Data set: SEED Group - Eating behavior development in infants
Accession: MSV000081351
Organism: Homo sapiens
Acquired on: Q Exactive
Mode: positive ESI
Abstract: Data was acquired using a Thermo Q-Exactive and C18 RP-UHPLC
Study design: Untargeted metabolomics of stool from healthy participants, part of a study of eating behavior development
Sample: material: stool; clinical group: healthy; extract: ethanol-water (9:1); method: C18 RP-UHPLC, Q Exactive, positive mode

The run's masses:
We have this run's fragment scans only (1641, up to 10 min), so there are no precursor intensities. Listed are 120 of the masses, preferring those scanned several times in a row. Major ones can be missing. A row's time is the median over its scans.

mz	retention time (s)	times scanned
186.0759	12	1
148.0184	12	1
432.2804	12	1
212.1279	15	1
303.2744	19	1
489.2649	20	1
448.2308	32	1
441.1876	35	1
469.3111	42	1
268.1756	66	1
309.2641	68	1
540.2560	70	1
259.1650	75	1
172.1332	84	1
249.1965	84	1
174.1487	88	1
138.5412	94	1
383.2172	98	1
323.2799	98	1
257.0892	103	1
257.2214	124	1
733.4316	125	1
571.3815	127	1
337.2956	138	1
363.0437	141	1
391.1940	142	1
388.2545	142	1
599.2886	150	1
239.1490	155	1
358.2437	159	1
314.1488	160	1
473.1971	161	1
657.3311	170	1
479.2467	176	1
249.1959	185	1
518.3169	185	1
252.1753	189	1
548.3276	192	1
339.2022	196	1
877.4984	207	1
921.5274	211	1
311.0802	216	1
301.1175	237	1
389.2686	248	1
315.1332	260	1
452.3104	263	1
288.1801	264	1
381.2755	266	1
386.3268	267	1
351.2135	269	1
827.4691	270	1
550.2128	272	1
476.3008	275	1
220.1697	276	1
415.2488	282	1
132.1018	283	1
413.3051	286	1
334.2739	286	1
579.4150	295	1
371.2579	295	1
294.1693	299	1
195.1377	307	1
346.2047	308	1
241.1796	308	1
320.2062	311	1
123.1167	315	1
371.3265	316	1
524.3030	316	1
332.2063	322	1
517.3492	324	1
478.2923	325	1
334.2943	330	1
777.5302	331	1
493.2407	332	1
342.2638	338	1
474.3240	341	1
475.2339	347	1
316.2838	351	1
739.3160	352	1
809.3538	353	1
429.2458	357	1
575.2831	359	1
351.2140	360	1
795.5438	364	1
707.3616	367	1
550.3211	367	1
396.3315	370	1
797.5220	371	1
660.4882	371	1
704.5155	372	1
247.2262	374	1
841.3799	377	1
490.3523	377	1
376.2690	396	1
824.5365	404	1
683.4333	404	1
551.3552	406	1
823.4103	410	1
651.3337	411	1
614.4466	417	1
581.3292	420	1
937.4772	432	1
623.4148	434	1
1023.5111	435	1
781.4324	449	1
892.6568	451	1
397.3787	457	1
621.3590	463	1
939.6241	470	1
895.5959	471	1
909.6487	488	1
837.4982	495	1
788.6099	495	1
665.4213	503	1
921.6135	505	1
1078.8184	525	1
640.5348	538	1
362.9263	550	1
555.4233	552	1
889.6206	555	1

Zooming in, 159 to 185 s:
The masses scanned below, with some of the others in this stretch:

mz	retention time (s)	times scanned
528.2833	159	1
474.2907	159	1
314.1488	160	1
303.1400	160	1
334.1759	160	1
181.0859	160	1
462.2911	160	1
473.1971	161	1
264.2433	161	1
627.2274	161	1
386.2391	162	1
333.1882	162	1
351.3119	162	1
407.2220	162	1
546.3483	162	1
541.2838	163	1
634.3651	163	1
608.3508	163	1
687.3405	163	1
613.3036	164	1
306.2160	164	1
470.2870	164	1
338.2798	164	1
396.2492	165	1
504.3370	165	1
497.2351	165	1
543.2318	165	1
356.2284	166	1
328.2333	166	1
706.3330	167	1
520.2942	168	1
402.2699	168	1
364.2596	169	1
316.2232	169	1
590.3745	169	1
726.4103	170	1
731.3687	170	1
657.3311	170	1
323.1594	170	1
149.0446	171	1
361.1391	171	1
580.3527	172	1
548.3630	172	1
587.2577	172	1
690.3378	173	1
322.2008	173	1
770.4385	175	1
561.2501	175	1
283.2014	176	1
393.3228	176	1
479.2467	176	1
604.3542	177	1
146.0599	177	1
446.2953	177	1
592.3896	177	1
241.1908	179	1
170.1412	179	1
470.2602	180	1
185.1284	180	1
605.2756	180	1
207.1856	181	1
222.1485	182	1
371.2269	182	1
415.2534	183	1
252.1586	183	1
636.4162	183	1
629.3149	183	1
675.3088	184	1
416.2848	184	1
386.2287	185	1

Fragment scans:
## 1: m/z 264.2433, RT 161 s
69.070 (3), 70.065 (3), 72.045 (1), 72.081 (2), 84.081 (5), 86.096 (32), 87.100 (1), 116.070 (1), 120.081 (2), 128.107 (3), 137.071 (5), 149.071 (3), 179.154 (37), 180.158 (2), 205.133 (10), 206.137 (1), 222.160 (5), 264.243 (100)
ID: Ion formula probably C16H30N3+.
Annotated peaks: m/z 69.070 C5H9+; m/z 70.065 C4H8N+; m/z 72.081 C4H10N+; m/z 84.081 C5H10N+; m/z 86.096 C5H12N+; m/z 120.081 C8H10N+; m/z 179.154 C11H19N2+; m/z 264.243 precursor

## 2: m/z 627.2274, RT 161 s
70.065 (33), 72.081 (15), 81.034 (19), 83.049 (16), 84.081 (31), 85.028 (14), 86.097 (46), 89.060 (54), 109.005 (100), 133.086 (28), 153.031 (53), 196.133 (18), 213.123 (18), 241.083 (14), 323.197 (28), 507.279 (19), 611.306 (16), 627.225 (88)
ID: Fragments with one fitting formula: 89.060 C4H9O2+, 86.097 C5H12N+, 85.028 C4H5O2+, 84.081 C5H10N+, 83.049 C5H7O+, 81.034 C5H5O+, 72.081 C4H10N+, 70.065 C4H8N+.

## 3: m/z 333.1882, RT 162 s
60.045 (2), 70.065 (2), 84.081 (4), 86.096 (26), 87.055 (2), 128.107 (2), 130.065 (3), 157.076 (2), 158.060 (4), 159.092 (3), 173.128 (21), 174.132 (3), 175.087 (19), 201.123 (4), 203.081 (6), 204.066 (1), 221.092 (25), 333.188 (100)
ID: Fragments with one fitting formula: 130.065 C9H8N+, 128.107 C7H14NO+, 87.055 C3H7N2O+, 86.096 C5H12N+, 84.081 C5H10N+, 70.065 C4H8N+, 60.045 C2H6NO+. Formula candidates: C12H25N6O5+ 0.32.

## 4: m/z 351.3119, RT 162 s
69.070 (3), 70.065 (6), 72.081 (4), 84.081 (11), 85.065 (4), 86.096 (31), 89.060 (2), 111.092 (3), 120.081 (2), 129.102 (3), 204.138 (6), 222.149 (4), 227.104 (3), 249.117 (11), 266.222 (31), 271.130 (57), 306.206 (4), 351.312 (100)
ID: Fragments with one fitting formula: 111.092 C6H11N2+, 86.096 C5H12N+, 85.065 C5H9O+, 84.081 C5H10N+, 72.081 C4H10N+, 70.065 C4H8N+.

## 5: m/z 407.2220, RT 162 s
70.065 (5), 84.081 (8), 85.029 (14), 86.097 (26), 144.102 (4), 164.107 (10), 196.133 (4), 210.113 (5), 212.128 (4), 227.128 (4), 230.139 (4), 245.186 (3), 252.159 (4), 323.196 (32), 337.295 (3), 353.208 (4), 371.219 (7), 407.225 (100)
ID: Fragments with one fitting formula: 164.107 C10H14NO+, 144.102 C7H14NO2+, 86.097 C5H12N+, 85.029 C4H5O2+, 84.081 C5H10N+, 70.065 C4H8N+.

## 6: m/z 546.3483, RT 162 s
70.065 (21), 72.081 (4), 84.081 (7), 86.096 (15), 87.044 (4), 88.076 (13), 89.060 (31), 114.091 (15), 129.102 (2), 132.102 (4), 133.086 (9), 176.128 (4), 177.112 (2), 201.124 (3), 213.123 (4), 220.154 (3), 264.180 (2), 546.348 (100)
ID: The ion is C24H52NO12+. This scan alone may not settle the call.
Annotated peaks: m/z 87.044 C4H7O2+; m/z 89.060 C4H9O2+; m/z 176.128 C8H18NO3+; m/z 177.112 C8H17O4+; m/z 220.154 C10H22NO4+; m/z 264.180 C12H26NO5+; m/z 546.348 precursor

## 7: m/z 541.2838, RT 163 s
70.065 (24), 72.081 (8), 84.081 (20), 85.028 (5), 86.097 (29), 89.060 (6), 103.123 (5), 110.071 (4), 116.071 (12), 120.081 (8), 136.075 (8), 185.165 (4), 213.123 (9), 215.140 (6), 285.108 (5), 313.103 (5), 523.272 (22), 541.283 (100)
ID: Neutral losses: H2O to 523.272. Fragments with one fitting formula: 120.081 C8H10N+, 116.071 C5H10NO2+, 110.071 C5H8N3+, 103.123 C5H15N2+, 89.060 C4H9O2+, 86.097 C5H12N+, 85.028 C4H5O2+, 84.081 C5H10N+, 72.081 C4H10N+, 70.065 C4H8N+. Formula candidates: C29H41N4O4S+ 0.20.

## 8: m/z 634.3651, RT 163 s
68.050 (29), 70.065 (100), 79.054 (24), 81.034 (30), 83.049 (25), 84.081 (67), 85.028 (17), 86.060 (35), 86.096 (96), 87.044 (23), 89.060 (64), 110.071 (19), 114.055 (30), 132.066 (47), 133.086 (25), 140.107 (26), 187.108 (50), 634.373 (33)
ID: Fragments with one fitting formula: 132.066 C5H10NO3+, 114.055 C5H8NO2+, 110.071 C5H8N3+, 89.060 C4H9O2+, 87.044 C4H7O2+, 86.096 C5H12N+, 86.060 C4H8NO+, 85.028 C4H5O2+, 84.081 C5H10N+, 83.049 C5H7O+, 81.034 C5H5O+, 79.054 C6H7+, 70.065 C4H8N+, 68.050 C4H6N+.

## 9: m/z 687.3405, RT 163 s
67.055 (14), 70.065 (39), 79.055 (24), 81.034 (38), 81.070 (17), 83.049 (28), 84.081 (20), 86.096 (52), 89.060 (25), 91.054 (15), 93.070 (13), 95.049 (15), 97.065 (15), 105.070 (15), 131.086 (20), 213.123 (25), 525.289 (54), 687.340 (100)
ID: Neutral losses: C6H10O5 to 525.289. Fragments with one fitting formula: 131.086 C10H11+, 105.070 C8H9+, 93.070 C7H9+, 91.054 C7H7+, 89.060 C4H9O2+, 86.096 C5H12N+, 84.081 C5H10N+, 83.049 C5H7O+, 81.070 C6H9+, 81.034 C5H5O+, 79.055 C6H7+, 70.065 C4H8N+, 67.055 C5H7+.

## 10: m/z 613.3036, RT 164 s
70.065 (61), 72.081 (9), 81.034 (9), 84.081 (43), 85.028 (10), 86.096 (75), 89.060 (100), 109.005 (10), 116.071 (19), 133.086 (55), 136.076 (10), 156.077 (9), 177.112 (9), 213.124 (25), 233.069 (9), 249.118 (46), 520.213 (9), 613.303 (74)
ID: Ion formula probably C35H41N4O6+. This scan alone may not settle the call.
Annotated peaks: m/z 70.065 C4H8N+; m/z 72.081 C4H10N+; m/z 81.034 C5H5O+; m/z 84.081 C5H10N+; m/z 85.028 C4H5O2+; m/z 86.096 C5H12N+; m/z 116.071 C5H10NO2+; m/z 136.076 C8H10NO+; m/z 156.077 C6H10N3O2+; m/z 213.124 C10H17N2O3+; m/z 520.213 C33H30NO5+; m/z 613.303 precursor

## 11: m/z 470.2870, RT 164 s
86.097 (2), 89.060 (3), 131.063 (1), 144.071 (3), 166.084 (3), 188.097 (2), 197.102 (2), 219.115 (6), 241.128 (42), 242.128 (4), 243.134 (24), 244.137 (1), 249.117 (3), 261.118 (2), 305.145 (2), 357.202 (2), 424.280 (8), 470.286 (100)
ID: Neutral losses: CH2O2 to 424.280. Fragments with one fitting formula: 89.060 C4H9O2+.

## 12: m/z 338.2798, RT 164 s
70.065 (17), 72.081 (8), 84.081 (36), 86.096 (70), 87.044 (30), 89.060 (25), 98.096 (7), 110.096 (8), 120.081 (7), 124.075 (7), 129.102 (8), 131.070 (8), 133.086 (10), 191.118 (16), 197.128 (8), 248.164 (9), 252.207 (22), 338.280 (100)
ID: Ion formula probably C19H36N3O2+.
Annotated peaks: m/z 70.065 C4H8N+; m/z 72.081 C4H10N+; m/z 84.081 C5H10N+; m/z 86.096 C5H12N+; m/z 87.044 C4H7O2+; m/z 98.096 C6H12N+; m/z 110.096 C7H12N+; m/z 120.081 C8H10N+; m/z 124.075 C7H10NO+; m/z 129.102 C6H13N2O+; m/z 197.128 C10H17N2O2+; m/z 252.207 C14H26N3O+; m/z 338.280 precursor

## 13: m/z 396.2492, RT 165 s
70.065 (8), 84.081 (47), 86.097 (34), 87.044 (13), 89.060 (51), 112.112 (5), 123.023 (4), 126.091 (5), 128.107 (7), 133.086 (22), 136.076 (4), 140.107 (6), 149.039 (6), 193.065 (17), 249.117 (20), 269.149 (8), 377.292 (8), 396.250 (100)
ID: Fragments with one fitting formula: 126.091 C7H12NO+, 112.112 C7H14N+, 89.060 C4H9O2+, 87.044 C4H7O2+, 86.097 C5H12N+, 84.081 C5H10N+, 70.065 C4H8N+. Formula candidates: C20H34N3O5+ 0.44.

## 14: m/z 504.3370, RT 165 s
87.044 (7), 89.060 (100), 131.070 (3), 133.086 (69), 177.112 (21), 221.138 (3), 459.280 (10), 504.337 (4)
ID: Tentatively CCOCCOCCOCCOCCOCCOCCOCCOCCOCCOCCO (C22H46O11, [M+NH4]+). Likely class: Organooxygen compounds.
Annotated peaks: m/z 87.044 C4H7O2+; m/z 89.060 C4H9O2+; m/z 177.112 C8H17O4+; m/z 459.280 C20H43O11+; m/z 504.337 precursor
Possible structures for C22H46O11 [M+NH4]+ (probability): CCOCCOCCOCCOCCOCCOCCOCCOCCOCCOCCO, p=0.64; OCCOCCOCCOCCOCCCCOCCOCCOCCOCCOCCO, p=0.03; none of these, p=0.33

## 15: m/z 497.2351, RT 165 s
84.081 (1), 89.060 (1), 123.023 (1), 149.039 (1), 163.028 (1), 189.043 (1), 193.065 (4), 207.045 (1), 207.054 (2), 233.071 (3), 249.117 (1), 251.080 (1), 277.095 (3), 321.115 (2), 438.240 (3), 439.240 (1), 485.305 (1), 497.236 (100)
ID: Fragments with one fitting formula: 89.060 C4H9O2+, 84.081 C5H10N+.

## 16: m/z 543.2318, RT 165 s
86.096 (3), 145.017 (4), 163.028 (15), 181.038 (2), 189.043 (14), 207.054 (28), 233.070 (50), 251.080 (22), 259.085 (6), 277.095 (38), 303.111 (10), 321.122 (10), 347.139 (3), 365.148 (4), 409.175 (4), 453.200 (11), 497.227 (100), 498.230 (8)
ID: Ion formula probably C26H36N2NaO9+. This ion alone may not settle the call.
Annotated peaks: m/z 233.070 C13H10N2NaO+; m/z 251.080 C13H12N2NaO2+; m/z 259.085 C15H12N2NaO+; m/z 277.095 C15H14N2NaO2+; m/z 303.111 C17H16N2NaO2+; m/z 321.122 C17H18N2NaO3+; m/z 365.148 C19H22N2NaO4+; m/z 497.227 C25H34N2NaO7+

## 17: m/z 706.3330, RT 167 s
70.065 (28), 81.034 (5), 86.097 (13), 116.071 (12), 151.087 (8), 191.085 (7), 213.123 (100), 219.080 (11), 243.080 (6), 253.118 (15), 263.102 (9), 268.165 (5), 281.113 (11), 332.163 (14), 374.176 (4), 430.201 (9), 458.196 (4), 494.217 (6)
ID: Fragments with one fitting formula: 151.087 C8H11N2O+, 116.071 C5H10NO2+, 86.097 C5H12N+, 81.034 C5H5O+, 70.065 C4H8N+.

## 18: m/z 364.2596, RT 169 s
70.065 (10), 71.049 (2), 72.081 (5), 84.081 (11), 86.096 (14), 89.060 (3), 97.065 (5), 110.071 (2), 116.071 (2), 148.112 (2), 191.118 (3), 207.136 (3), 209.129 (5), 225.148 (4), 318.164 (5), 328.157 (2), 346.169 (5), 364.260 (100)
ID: Fragments with one fitting formula: 148.112 C10H14N+, 116.071 C5H10NO2+, 110.071 C5H8N3+, 97.065 C6H9O+, 89.060 C4H9O2+, 86.096 C5H12N+, 84.081 C5H10N+, 72.081 C4H10N+, 71.049 C4H7O+, 70.065 C4H8N+. Formula candidates: C20H34N3O3+ 0.34.

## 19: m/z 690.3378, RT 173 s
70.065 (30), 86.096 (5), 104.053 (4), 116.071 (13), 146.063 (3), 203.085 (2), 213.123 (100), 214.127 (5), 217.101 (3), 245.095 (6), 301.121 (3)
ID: The ion is C30H52N5O11S+.
Annotated peaks: m/z 70.065 C4H8N+; m/z 86.096 C5H12N+; m/z 116.071 C5H10NO2+; m/z 213.123 C10H17N2O3+

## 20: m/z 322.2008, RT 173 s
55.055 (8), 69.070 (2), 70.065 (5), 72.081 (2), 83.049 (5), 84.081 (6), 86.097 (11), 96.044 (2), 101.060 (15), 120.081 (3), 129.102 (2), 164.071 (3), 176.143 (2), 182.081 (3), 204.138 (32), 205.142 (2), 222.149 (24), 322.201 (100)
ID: The ion is C18H28NO4+.
Annotated peaks: m/z 55.055 C4H7+; m/z 69.070 C5H9+; m/z 70.065 C4H8N+; m/z 72.081 C4H10N+; m/z 83.049 C5H7O+; m/z 84.081 C5H10N+; m/z 86.097 C5H12N+; m/z 96.044 C5H6NO+; m/z 101.060 C5H9O2+; m/z 120.081 C8H10N+; m/z 164.071 C9H10NO2+; m/z 176.143 C12H18N+; m/z 182.081 C9H12NO3+; m/z 204.138 C13H18NO+; m/z 222.149 C13H20NO2+; m/z 322.201 precursor

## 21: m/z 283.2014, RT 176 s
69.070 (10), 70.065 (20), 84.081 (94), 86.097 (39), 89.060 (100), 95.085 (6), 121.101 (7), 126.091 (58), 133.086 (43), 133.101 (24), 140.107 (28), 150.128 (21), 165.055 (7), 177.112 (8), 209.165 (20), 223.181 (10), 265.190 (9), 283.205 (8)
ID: C15H27N2O3+; most likely C15H26N2O3 as [M+H]+. No structure assigned.
Annotated peaks: m/z 69.070 C5H9+; m/z 70.065 C4H8N+; m/z 84.081 C5H10N+; m/z 86.097 C5H12N+; m/z 95.085 C7H11+; m/z 126.091 C7H12NO+; m/z 140.107 C8H14NO+; m/z 150.128 C10H16N+; m/z 209.165 C12H21N2O+; m/z 223.181 C13H23N2O+; m/z 265.190 C15H25N2O2+; m/z 283.205 precursor

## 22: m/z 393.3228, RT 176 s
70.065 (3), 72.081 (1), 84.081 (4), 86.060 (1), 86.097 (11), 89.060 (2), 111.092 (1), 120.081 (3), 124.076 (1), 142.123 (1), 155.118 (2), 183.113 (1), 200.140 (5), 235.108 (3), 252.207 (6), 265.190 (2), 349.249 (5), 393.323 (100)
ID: Fragments with one fitting formula: 155.118 C8H15N2O+, 120.081 C8H10N+, 111.092 C6H11N2+, 89.060 C4H9O2+, 86.097 C5H12N+, 86.060 C4H8NO+, 84.081 C5H10N+, 72.081 C4H10N+, 70.065 C4H8N+.

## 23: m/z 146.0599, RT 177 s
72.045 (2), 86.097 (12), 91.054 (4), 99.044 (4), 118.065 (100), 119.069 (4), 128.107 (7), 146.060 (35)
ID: The ion is C9H8NO+.
Annotated peaks: m/z 91.054 C7H7+; m/z 118.065 C8H8N+; m/z 146.060 precursor

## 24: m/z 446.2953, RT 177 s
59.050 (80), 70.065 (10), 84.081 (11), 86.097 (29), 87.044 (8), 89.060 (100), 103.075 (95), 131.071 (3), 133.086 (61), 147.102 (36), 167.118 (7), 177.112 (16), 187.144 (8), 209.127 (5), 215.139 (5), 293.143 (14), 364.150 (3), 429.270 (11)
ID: The ion is C19H44NO10+. Likely class: Organooxygen compounds.
Annotated peaks: m/z 59.050 C3H7O+; m/z 87.044 C4H7O2+; m/z 89.060 C4H9O2+; m/z 103.075 C5H11O2+; m/z 147.102 C7H15O3+; m/z 177.112 C8H17O4+; m/z 429.270 C19H41O10+

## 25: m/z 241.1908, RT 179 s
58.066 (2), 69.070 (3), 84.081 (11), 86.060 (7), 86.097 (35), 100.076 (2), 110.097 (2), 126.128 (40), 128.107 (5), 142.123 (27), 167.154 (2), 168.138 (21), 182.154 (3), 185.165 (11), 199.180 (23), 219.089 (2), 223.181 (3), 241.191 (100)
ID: Ion formula probably C13H25N2O2+.
Annotated peaks: m/z 58.066 C3H8N+; m/z 69.070 C5H9+; m/z 84.081 C5H10N+; m/z 86.060 C4H8NO+; m/z 86.097 C5H12N+; m/z 100.076 C5H10NO+; m/z 110.097 C7H12N+; m/z 126.128 C8H16N+; m/z 128.107 C7H14NO+; m/z 142.123 C8H16NO+; m/z 167.154 C10H19N2+; m/z 168.138 C10H18NO+; m/z 182.154 C11H20NO+; m/z 185.165 C10H21N2O+; m/z 199.180 C11H23N2O+; m/z 223.181 C13H23N2O+; m/z 241.191 precursor

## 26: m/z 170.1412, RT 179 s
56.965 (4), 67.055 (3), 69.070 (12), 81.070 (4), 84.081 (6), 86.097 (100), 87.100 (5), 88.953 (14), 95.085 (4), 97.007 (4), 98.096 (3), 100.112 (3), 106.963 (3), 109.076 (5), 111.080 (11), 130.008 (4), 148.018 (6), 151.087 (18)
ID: Fragments with one fitting formula: 111.080 C7H11O+, 109.076 C6H9N2+.

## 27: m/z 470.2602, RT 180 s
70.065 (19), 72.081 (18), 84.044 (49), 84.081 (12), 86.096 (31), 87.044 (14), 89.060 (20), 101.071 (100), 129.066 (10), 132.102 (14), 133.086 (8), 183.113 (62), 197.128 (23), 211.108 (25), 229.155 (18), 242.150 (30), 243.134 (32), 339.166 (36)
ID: C21H36N5O7+; most likely C21H35N5O7 as [M+H]+. No structure assigned. Likely class: Polypeptides.
Annotated peaks: m/z 70.065 C4H8N+; m/z 72.081 C4H10N+; m/z 84.044 C4H6NO+; m/z 84.081 C5H10N+; m/z 86.096 C5H12N+; m/z 87.044 C4H7O2+; m/z 89.060 C4H9O2+; m/z 101.071 C4H9N2O+; m/z 129.066 C5H9N2O2+; m/z 132.102 C6H14NO2+; m/z 183.113 C9H15N2O2+; m/z 197.128 C10H17N2O2+; m/z 211.108 C10H15N2O3+; m/z 229.155 C11H21N2O3+; m/z 242.150 C11H20N3O3+; m/z 243.134 C11H19N2O4+; m/z 339.166 C15H23N4O5+

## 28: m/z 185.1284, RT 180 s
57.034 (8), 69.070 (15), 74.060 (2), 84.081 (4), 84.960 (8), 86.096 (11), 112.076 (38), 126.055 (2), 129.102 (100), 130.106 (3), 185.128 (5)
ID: Level 3: related to the [M+H]+ ion of a known compound, CCC(=O)NCCCCCNC(C)=O, with -CH4 (-16.0313 Da). 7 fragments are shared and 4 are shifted. That gives C9H16N2O2 ([M+H]+). The formula is firmer than the structure.
Annotated peaks: m/z 57.034 C3H5O+; m/z 69.070 C5H9+; m/z 74.060 C3H8NO+; m/z 84.081 C5H10N+; m/z 86.096 C5H12N+; m/z 112.076 C6H10NO+; m/z 129.102 C6H13N2O+; m/z 185.128 precursor

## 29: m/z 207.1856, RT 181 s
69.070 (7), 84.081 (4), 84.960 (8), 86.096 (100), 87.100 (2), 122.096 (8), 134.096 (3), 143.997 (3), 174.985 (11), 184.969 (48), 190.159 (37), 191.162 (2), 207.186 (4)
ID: C13H23N2+; most likely C13H22N2 as [M+H]+. No structure assigned.
Annotated peaks: m/z 69.070 C5H9+; m/z 86.096 C5H12N+; m/z 122.096 C8H12N+; m/z 190.159 C13H20N+; m/z 207.186 precursor
Possible structures for C13H22N2 [M+H]+ (probability): NCCCCCNCCc1ccccc1 (in silico), p=0.14; none of these, p=0.86

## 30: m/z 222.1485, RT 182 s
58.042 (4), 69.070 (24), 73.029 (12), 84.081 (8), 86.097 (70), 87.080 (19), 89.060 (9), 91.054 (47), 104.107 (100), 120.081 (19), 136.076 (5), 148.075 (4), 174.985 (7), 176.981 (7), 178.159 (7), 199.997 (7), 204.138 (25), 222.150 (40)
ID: The ion is C13H20NO2+.
Annotated peaks: m/z 69.070 C5H9+; m/z 73.029 C3H5O2+; m/z 84.081 C5H10N+; m/z 86.097 C5H12N+; m/z 87.080 C5H11O+; m/z 91.054 C7H7+; m/z 104.107 C5H14NO+; m/z 120.081 C8H10N+; m/z 136.076 C8H10NO+; m/z 178.159 C12H20N+; m/z 204.138 C13H18NO+; m/z 222.150 precursor

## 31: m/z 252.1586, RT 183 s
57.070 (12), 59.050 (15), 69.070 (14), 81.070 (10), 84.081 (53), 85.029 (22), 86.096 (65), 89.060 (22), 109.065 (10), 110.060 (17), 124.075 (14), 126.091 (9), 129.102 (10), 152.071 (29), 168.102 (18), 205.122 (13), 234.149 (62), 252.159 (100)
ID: The ion is C14H22NO3+.
Annotated peaks: m/z 57.070 C4H9+; m/z 59.050 C3H7O+; m/z 69.070 C5H9+; m/z 81.070 C6H9+; m/z 84.081 C5H10N+; m/z 85.029 C4H5O2+; m/z 86.096 C5H12N+; m/z 109.065 C7H9O+; m/z 110.060 C6H8NO+; m/z 124.075 C7H10NO+; m/z 126.091 C7H12NO+; m/z 152.071 C8H10NO2+; m/z 168.102 C9H14NO2+; m/z 205.122 C13H17O2+; m/z 234.149 C14H20NO2+; m/z 252.159 precursor

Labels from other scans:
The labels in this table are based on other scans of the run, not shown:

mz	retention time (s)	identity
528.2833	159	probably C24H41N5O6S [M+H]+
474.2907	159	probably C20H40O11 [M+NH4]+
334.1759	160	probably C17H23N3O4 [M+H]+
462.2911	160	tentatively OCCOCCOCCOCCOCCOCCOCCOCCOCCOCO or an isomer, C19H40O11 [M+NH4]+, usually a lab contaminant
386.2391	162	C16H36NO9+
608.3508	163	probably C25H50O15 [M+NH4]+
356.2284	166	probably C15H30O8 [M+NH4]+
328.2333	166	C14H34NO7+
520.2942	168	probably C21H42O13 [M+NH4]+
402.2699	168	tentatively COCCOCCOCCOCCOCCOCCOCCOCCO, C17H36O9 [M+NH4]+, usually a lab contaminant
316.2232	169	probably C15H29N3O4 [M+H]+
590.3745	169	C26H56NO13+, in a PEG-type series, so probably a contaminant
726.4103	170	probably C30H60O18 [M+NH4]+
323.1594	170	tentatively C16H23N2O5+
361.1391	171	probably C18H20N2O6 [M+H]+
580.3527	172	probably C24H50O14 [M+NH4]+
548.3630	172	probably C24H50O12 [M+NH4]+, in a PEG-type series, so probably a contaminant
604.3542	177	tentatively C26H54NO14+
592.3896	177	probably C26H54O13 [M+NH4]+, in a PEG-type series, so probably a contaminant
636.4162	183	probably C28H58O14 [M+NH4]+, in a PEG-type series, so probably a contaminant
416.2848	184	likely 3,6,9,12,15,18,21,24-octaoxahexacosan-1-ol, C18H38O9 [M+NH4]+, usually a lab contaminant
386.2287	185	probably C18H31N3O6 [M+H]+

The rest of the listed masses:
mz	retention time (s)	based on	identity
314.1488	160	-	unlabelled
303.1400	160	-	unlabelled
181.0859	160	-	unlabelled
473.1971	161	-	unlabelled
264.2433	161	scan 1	tentatively C16H30N3+
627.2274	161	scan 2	unlabelled
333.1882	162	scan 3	unlabelled
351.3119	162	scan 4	unlabelled
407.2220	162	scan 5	unlabelled
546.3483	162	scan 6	probably C24H52NO12+, in a PEG-type series, so probably a contaminant
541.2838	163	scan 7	unlabelled
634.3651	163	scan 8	unlabelled
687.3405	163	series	likely an ethoxylated polymer, one of a series 44.026 Da apart in neutral mass
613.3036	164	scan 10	tentatively C35H41N4O6+
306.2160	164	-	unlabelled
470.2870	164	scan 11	unlabelled
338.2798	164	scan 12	tentatively C19H36N3O2+
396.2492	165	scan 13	unlabelled
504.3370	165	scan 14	tentatively CCOCCOCCOCCOCCOCCOCCOCCOCCOCCOCCO, C22H46O11 [M+NH4]+, usually a lab contaminant
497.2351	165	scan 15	unlabelled
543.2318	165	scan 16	tentatively C26H36N2NaO9+
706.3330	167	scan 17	unlabelled
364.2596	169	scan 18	unlabelled
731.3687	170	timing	probably [M+Na]+ of the molecule that gives 726.4103 (C30H60O18)
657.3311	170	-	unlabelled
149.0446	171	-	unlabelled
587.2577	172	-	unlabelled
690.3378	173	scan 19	C30H52N5O11S+
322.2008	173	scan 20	C18H28NO4+
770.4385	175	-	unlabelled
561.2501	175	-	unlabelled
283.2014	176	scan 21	probably C15H26N2O3 [M+H]+
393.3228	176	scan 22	unlabelled
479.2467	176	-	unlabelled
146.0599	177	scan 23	C9H8NO+
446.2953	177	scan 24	C19H44NO10+, in a PEG-type series, so probably a contaminant
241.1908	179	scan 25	tentatively C13H25N2O2+
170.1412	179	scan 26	unlabelled
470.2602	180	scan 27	probably C21H35N5O7 [M+H]+
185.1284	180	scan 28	probably C9H16N2O2 [M+H]+
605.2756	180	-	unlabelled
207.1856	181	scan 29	probably C13H22N2 [M+H]+
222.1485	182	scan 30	C13H20NO2+
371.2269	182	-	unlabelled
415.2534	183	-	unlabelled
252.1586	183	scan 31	C14H22NO3+
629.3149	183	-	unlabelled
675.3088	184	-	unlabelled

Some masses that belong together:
- At 170 s, 2 masses probably come from one molecule, C30H60O18: 726.4103 [M+NH4]+ and 731.3687 [M+Na]+.